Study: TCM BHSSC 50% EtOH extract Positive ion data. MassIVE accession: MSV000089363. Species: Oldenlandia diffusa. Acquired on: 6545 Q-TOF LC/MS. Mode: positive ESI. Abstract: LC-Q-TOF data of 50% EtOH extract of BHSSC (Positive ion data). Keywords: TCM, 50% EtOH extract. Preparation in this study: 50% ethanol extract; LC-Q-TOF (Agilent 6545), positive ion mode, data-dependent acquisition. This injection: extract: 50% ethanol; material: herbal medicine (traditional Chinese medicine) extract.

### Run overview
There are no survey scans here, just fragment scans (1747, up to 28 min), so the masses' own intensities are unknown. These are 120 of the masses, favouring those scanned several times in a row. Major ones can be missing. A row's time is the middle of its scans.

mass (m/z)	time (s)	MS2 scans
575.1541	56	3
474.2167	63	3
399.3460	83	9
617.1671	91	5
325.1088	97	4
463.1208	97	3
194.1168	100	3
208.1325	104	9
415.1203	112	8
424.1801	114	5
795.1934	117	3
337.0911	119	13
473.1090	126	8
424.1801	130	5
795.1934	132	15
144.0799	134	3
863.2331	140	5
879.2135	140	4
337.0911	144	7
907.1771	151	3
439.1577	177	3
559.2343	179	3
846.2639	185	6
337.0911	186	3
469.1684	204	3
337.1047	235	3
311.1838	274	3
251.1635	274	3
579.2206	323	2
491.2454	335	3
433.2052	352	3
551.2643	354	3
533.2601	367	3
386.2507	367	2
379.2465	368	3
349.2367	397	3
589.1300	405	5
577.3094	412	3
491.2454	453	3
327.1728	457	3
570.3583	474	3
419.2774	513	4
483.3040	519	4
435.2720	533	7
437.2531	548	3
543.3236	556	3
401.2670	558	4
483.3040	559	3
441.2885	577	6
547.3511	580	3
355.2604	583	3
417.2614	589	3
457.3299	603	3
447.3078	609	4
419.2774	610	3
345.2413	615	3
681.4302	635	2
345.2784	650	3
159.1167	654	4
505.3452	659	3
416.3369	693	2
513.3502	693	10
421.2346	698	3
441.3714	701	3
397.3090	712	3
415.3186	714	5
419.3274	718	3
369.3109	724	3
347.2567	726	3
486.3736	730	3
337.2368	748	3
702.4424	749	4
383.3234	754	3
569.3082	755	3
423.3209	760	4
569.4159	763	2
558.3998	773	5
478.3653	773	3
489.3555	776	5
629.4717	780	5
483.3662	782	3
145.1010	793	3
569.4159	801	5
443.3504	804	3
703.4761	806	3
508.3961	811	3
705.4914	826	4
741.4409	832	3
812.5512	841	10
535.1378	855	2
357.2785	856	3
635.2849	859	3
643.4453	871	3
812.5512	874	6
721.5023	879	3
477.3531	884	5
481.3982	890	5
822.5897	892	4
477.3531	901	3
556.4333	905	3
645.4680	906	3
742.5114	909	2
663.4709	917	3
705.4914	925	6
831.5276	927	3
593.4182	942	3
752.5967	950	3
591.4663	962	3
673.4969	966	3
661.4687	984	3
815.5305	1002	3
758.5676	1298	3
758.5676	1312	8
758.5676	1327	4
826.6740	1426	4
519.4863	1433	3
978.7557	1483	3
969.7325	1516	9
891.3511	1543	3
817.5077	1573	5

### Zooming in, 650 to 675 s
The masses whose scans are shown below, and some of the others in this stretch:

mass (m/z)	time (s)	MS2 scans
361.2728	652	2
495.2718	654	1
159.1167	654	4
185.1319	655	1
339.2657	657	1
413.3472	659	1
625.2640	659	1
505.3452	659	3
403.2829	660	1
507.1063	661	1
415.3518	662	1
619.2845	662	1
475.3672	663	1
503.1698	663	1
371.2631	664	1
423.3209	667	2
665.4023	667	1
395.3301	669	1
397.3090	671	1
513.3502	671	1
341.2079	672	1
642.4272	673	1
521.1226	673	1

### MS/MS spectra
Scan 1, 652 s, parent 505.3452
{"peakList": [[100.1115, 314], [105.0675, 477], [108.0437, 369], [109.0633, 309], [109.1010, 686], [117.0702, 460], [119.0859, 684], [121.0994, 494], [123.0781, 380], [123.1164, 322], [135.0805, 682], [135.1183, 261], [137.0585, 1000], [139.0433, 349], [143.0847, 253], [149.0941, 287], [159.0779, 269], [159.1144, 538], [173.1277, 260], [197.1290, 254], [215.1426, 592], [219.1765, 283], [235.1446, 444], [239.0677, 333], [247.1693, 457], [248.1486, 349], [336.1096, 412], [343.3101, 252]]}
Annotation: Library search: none. Formula: undetermined. Low-mass fragments fit 123.1164 C9H15+, 119.0859 C9H11+, 117.0702 C9H9+, 109.1010 C8H13+, 100.1115 C6H14N+.

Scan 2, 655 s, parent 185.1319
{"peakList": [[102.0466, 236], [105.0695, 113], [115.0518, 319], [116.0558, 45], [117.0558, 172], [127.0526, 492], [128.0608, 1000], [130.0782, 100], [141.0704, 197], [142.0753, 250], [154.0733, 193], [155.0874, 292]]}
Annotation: The ion is C14H17+. Confidence 0.91.
Annotated peaks: 105.0695: C8H9+; 127.0526: C10H7+; 141.0704: C11H9+

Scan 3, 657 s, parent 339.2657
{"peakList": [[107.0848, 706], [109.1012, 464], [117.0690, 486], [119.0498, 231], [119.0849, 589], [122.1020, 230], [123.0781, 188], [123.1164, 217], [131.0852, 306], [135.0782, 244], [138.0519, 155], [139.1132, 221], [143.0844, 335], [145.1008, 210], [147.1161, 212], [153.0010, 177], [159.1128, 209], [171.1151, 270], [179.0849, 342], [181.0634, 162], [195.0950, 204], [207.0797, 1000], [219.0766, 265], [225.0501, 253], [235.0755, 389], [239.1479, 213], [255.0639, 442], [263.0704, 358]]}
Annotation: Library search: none. Formula: undetermined. Low-mass fragments fit 147.1161 C11H15+, 145.1008 C11H13+, 131.0852 C10H11+, 123.1164 C9H15+, 119.0849 C9H11+, 109.1012 C8H13+.

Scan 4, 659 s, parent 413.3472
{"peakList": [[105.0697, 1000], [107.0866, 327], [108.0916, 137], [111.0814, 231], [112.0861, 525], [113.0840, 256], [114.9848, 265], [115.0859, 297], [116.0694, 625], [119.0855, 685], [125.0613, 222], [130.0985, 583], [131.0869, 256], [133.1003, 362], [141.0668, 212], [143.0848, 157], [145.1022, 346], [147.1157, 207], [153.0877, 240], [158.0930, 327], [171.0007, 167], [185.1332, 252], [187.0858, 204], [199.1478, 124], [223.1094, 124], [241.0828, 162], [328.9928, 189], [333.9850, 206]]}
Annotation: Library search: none. Tentative formulas, best first: C22H45N4O3+, score 0.14. Low-mass fragments fit 119.0855 C9H11+, 116.0694 C5H10NO2+, 115.0859 C5H11N2O+, 111.0814 C7H11O+, 107.0866 C8H11+, 105.0697 C8H9+.

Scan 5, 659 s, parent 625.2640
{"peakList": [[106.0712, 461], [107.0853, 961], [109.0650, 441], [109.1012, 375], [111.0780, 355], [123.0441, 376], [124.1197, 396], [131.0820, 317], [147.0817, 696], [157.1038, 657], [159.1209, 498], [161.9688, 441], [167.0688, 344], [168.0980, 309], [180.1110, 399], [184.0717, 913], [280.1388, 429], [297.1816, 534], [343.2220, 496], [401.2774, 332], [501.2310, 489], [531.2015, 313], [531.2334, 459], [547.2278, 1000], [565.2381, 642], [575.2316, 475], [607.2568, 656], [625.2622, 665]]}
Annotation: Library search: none. Formula: undetermined. Neutral losses: C2H4O2 to 565.2381. Low-mass fragments fit 109.1012 C8H13+, 107.0853 C8H11+.

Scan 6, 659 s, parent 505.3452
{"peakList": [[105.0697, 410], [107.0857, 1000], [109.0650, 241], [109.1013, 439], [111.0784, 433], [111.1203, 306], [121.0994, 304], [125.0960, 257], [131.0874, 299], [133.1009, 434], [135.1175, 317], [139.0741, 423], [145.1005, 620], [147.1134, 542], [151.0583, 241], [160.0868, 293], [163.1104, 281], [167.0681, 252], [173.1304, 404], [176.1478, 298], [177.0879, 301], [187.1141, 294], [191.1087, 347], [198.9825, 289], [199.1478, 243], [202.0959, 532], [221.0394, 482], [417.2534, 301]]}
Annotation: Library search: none. Formula: undetermined. Low-mass fragments fit 145.1005 C11H13+, 135.1175 C10H15+, 109.1013 C8H13+, 107.0857 C8H11+, 105.0697 C8H9+.

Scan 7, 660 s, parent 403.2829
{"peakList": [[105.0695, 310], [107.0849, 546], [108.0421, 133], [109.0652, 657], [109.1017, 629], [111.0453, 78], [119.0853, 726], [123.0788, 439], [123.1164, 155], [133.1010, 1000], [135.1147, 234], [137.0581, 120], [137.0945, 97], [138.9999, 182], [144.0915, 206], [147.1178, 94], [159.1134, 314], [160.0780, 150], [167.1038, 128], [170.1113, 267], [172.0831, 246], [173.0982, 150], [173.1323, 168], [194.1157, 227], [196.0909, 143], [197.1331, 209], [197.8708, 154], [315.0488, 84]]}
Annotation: Ion formula probably C25H39O4+. Confidence 0.80.
Annotated peaks: 105.0695: C8H9+; 107.0849: C8H11+; 109.0652: C7H9O+; 109.1017: C8H13+; 119.0853: C9H11+; 123.0788: C8H11O+; 123.1164: C9H15+; 137.0581: C8H9O2+; 137.0945: C9H13O+; 173.1323: C13H17+; 197.1331: C15H17+

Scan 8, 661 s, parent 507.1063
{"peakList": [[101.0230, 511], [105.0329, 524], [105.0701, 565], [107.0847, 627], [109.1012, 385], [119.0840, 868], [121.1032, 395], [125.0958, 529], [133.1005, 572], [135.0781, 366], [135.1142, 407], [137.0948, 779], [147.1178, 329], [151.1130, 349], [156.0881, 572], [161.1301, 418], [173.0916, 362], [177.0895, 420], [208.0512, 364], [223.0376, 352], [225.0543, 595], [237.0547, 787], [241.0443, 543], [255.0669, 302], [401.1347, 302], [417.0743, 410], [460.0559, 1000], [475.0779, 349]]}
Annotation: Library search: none. Formula: undetermined. Neutral losses: CH4O to 475.0779. Low-mass fragments fit 109.1012 C8H13+, 105.0701 C8H9+, 101.0230 C4H5O3+.

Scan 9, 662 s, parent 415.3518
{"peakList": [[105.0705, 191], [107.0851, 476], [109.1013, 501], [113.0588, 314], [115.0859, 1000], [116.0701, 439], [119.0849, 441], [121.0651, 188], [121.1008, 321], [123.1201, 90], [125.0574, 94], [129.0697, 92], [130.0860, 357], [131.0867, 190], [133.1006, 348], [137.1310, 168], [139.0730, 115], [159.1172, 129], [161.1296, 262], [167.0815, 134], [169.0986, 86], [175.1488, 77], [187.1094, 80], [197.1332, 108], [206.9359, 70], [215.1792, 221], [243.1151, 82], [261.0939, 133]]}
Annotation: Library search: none. Tentative formulas, best first: C23H47N2O4+, score 0.55. Top candidate: [M+H]+ of C23H46N2O4. Under C23H47N2O4+: fragments: 215.1792 C16H23+, 197.1332 C15H17+, 187.1094 C13H15O+, 175.1488 C13H19+, 167.0815 C8H11N2O2+, 159.1172 C12H15+, 137.1310 C10H17+, 130.0860 C6H12NO2+, 129.0697 C10H9+, 121.0651 C8H9O+, 119.0849 C9H11+, 116.0701 C5H10NO2+, 115.0859 C5H11N2O+, 113.0588 C6H9O2+, 109.1013 C8H13+, 107.0851 C8H11+, 105.0705 C8H9+.

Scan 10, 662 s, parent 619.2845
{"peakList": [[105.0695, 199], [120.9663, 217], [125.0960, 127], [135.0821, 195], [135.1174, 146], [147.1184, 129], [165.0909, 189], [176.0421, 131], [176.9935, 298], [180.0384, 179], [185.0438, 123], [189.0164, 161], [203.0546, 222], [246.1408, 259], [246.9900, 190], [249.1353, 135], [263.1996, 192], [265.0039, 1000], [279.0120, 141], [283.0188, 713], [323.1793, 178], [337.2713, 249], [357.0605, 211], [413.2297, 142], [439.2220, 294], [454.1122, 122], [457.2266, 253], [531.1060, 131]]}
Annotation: Tentatively the lipid LPI 18:2 (C27H49O12P, [M+Na]+). Confidence 0.57.
Annotated peaks: 105.0695: C8H9+; 125.0960: C8H13O+; 135.1174: C10H15+; 165.0909: C10H13O2+; 185.0438: C8H9O5+; 203.0546: C8H11O6+; 439.2220: C21H37NaO6P+

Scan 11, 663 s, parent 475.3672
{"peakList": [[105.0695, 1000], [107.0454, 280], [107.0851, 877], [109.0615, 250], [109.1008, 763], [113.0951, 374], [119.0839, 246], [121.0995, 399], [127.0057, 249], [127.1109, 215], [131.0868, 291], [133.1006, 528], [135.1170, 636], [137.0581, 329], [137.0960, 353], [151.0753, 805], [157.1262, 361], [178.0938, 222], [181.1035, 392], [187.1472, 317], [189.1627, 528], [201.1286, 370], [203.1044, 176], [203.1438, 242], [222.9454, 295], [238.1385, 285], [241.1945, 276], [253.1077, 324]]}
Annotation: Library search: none. Formula: undetermined. Low-mass fragments fit 135.1170 C10H15+, 109.1008 C8H13+, 107.0851 C8H11+, 105.0695 C8H9+.

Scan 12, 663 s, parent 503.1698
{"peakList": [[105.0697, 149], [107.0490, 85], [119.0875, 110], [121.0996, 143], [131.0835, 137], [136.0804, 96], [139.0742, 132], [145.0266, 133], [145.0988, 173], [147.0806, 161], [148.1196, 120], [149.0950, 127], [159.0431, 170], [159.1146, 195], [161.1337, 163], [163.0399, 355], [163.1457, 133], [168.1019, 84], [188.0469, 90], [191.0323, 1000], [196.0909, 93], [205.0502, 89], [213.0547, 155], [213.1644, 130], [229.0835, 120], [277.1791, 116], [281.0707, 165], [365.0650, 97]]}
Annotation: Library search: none. Formula: undetermined. Low-mass fragments fit 105.0697 C8H9+.

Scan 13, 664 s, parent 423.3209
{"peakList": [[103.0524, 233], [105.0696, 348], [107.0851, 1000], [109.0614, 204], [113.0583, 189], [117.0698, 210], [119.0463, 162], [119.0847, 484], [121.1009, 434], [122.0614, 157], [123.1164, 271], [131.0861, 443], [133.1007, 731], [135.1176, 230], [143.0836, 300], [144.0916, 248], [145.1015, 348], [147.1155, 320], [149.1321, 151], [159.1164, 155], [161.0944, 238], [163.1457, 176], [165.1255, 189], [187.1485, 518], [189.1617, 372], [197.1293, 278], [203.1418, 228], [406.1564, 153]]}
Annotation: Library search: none. Tentative formulas, best first: C24H43N2O4+, score 0.65. Top candidate: [M+H]+ of C24H42N2O4. Under C24H43N2O4+: assigned ions: 203.1418 C14H19O+, 197.1293 C10H17N2O2+, 189.1617 C14H21+, 187.1485 C14H19+, 165.1255 C11H17O+, 161.0944 C11H13O+, 159.1164 C12H15+, 149.1321 C11H17+, 147.1155 C11H15+, 145.1015 C11H13+, 143.0836 C11H11+, 135.1176 C10H15+, 131.0861 C10H11+, 123.1164 C9H15+, 119.0847 C9H11+, 117.0698 C9H9+, 113.0583 C6H9O2+, 109.0614 C2H9N2O3+, 107.0851 C8H11+, 105.0696 C8H9+, 103.0524 C8H7+.

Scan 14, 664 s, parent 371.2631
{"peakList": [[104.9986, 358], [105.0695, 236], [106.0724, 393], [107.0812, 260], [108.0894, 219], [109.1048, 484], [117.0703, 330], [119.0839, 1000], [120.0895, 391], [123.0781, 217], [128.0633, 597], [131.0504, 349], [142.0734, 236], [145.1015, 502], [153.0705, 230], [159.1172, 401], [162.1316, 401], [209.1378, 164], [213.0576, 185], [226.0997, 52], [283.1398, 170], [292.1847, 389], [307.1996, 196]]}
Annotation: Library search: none. Formula: undetermined. Low-mass fragments fit 159.1172 C12H15+, 145.1015 C11H13+, 117.0703 C9H9+, 105.0695 C8H9+.

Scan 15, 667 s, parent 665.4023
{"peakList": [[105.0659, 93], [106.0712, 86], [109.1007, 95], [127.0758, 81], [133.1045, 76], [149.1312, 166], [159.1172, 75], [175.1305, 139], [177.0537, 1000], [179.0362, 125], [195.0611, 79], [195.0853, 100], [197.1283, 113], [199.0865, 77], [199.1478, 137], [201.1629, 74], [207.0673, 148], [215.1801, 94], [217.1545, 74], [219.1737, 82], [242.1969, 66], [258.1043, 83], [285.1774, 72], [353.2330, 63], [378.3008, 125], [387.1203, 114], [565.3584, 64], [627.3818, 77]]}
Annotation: Ion formula probably C40H57O8+. Confidence 0.58.
Annotated peaks: 109.1007: C8H13+; 127.0758: C7H11O2+; 149.1312: C11H17+; 159.1172: C12H15+; 177.0537: C10H9O3+; 195.0853: C7H15O6+; 199.1478: C15H19+; 201.1629: C15H21+; 215.1801: C16H23+; 219.1737: C15H23O+; 353.2330: C20H33O5+; 627.3818: C37H55O8+

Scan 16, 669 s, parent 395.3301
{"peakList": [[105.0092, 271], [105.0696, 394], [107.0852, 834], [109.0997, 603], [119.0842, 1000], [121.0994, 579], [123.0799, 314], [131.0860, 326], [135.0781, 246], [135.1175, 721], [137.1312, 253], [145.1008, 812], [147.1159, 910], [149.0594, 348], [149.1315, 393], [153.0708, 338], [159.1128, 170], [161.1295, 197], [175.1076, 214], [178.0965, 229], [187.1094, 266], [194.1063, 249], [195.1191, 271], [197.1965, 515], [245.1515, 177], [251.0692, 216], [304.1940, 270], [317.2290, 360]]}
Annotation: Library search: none. Tentative formulas, best first: C28H43O+, score 0.76. Under C28H43O+: assigned ions: 187.1094 C13H15O+, 149.1315 C11H17+, 147.1159 C11H15+, 145.1008 C11H13+, 137.1312 C10H17+, 135.1175 C10H15+, 131.0860 C10H11+, 123.0799 C8H11O+, 119.0842 C9H11+, 109.0997 C8H13+, 107.0852 C8H11+, 105.0696 C8H9+.

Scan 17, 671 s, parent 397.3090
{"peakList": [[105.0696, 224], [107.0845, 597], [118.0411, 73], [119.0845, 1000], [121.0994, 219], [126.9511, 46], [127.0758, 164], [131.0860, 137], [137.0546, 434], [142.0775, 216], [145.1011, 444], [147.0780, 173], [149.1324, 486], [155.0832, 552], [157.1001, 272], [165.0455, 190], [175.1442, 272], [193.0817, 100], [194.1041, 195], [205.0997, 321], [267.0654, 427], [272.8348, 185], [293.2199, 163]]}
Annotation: Ion formula probably C27H41O2+. The call may need more than this one scan. Confidence 0.58.
Annotated peaks: 105.0696: C8H9+; 107.0845: C8H11+; 119.0845: C9H11+; 127.0758: C7H11O2+; 131.0860: C10H11+; 145.1011: C11H13+; 149.1324: C11H17+; 157.1001: C12H13+; 205.0997: C16H13+

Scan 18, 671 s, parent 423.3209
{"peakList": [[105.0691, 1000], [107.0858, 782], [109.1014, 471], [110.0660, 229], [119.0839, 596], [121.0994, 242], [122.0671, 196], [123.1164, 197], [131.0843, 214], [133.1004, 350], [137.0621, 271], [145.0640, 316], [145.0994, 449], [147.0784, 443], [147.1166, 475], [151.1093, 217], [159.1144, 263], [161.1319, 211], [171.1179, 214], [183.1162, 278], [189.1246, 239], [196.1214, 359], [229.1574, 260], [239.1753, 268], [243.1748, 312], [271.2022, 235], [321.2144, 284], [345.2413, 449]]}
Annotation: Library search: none. Formula: undetermined. Low-mass fragments fit 161.1319 C12H17+, 147.1166 C11H15+, 123.1164 C9H15+, 109.1014 C8H13+, 107.0858 C8H11+.

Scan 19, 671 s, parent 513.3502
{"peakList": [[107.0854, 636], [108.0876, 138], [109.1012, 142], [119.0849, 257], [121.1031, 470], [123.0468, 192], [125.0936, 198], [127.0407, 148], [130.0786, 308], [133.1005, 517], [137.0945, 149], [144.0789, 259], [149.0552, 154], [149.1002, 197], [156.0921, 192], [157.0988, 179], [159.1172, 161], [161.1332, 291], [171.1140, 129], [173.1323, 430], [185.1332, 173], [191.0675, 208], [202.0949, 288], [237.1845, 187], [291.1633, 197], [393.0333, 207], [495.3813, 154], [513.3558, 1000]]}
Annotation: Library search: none. Formula: undetermined. Low-mass fragments fit 173.1323 C13H17+, 159.1172 C12H15+, 109.1012 C8H13+, 107.0854 C8H11+.

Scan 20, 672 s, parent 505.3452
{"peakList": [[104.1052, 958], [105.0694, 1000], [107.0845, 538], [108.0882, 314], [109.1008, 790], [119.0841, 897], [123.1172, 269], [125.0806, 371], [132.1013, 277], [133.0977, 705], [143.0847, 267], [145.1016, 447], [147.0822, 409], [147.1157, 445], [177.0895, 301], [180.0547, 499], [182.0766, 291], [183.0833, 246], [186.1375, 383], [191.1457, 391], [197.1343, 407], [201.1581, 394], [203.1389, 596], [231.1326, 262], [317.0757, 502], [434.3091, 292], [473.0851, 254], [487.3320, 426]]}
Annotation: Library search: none. Tentative formulas, best first: C29H49N2O3S+, score 0.68. Top candidate: [M+H]+ of C29H48N2O3S. Under C29H49N2O3S+: fragments: 487.3320 C29H47N2O2S+, 434.3091 C26H44NO2S+, 203.1389 C9H19N2O3+, 201.1581 C10H21N2O2+, 197.1343 C12H21S+, 191.1457 C10H23OS+, 183.0833 C10H15OS+, 177.0895 C11H13O2+, 147.1157 C11H15+, 147.0822 C7H15OS+, 145.1016 C11H13+, 143.0847 C11H11+, 132.1013 C6H14NO2+, 123.1172 C9H15+, 119.0841 C9H11+, 109.1008 C8H13+, 107.0845 C8H11+, 105.0694 C8H9+, 104.1052 C5H14NO+. Neutral losses: H2O to 487.3320.

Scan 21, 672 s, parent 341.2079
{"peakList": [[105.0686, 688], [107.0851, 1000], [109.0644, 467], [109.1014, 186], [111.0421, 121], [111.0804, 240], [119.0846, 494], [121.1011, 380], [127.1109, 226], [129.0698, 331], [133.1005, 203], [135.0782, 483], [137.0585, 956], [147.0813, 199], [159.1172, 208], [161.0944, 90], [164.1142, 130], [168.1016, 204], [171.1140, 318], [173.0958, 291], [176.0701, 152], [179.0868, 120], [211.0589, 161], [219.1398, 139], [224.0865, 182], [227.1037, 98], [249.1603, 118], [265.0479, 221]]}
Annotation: The ion is C20H30NaO3+. This ion alone may not settle the call. Confidence 0.97.
Annotated peaks: 105.0686: C8H9+; 107.0851: C8H11+; 109.0644: C7H9O+; 109.1014: C8H13+; 111.0421: C4H8NaO2+; 111.0804: C7H11O+; 119.0846: C9H11+; 127.1109: C8H15O+; 129.0698: C10H9+; 135.0782: C7H12NaO+; 137.0585: C8H9O2+; 147.0813: C10H11O+; 159.1172: C12H15+; 173.0958: C12H13O+; 227.1037: C13H16NaO2+

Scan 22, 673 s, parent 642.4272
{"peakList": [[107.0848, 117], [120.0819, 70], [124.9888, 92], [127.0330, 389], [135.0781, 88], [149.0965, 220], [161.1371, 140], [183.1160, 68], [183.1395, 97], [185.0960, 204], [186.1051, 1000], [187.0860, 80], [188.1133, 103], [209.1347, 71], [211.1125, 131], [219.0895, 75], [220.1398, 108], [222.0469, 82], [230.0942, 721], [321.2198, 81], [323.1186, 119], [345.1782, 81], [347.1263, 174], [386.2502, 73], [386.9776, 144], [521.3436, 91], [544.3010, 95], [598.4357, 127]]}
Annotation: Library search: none. Formula: undetermined. Neutral losses: CO2 to 598.4357. Low-mass fragments fit 149.0965 C10H13O+.

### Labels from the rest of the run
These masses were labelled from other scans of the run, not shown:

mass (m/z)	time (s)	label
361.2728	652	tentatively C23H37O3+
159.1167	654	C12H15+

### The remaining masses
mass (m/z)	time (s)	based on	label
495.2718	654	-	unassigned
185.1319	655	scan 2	C14H17+
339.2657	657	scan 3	unassigned
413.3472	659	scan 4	unassigned
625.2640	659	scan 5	unassigned
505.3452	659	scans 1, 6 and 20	unassigned
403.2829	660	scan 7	tentatively C25H39O4+
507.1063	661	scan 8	unassigned
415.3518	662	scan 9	unassigned
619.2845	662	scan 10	tentatively LPI 18:2, C27H49O12P [M+Na]+
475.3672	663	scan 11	unassigned
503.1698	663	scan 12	unassigned
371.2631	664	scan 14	unassigned
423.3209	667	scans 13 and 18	unassigned
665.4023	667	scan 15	tentatively C40H57O8+
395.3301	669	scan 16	unassigned
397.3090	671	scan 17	tentatively C27H41O2+
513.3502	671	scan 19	unassigned
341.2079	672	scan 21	probably C20H30NaO3+
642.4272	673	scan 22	unassigned
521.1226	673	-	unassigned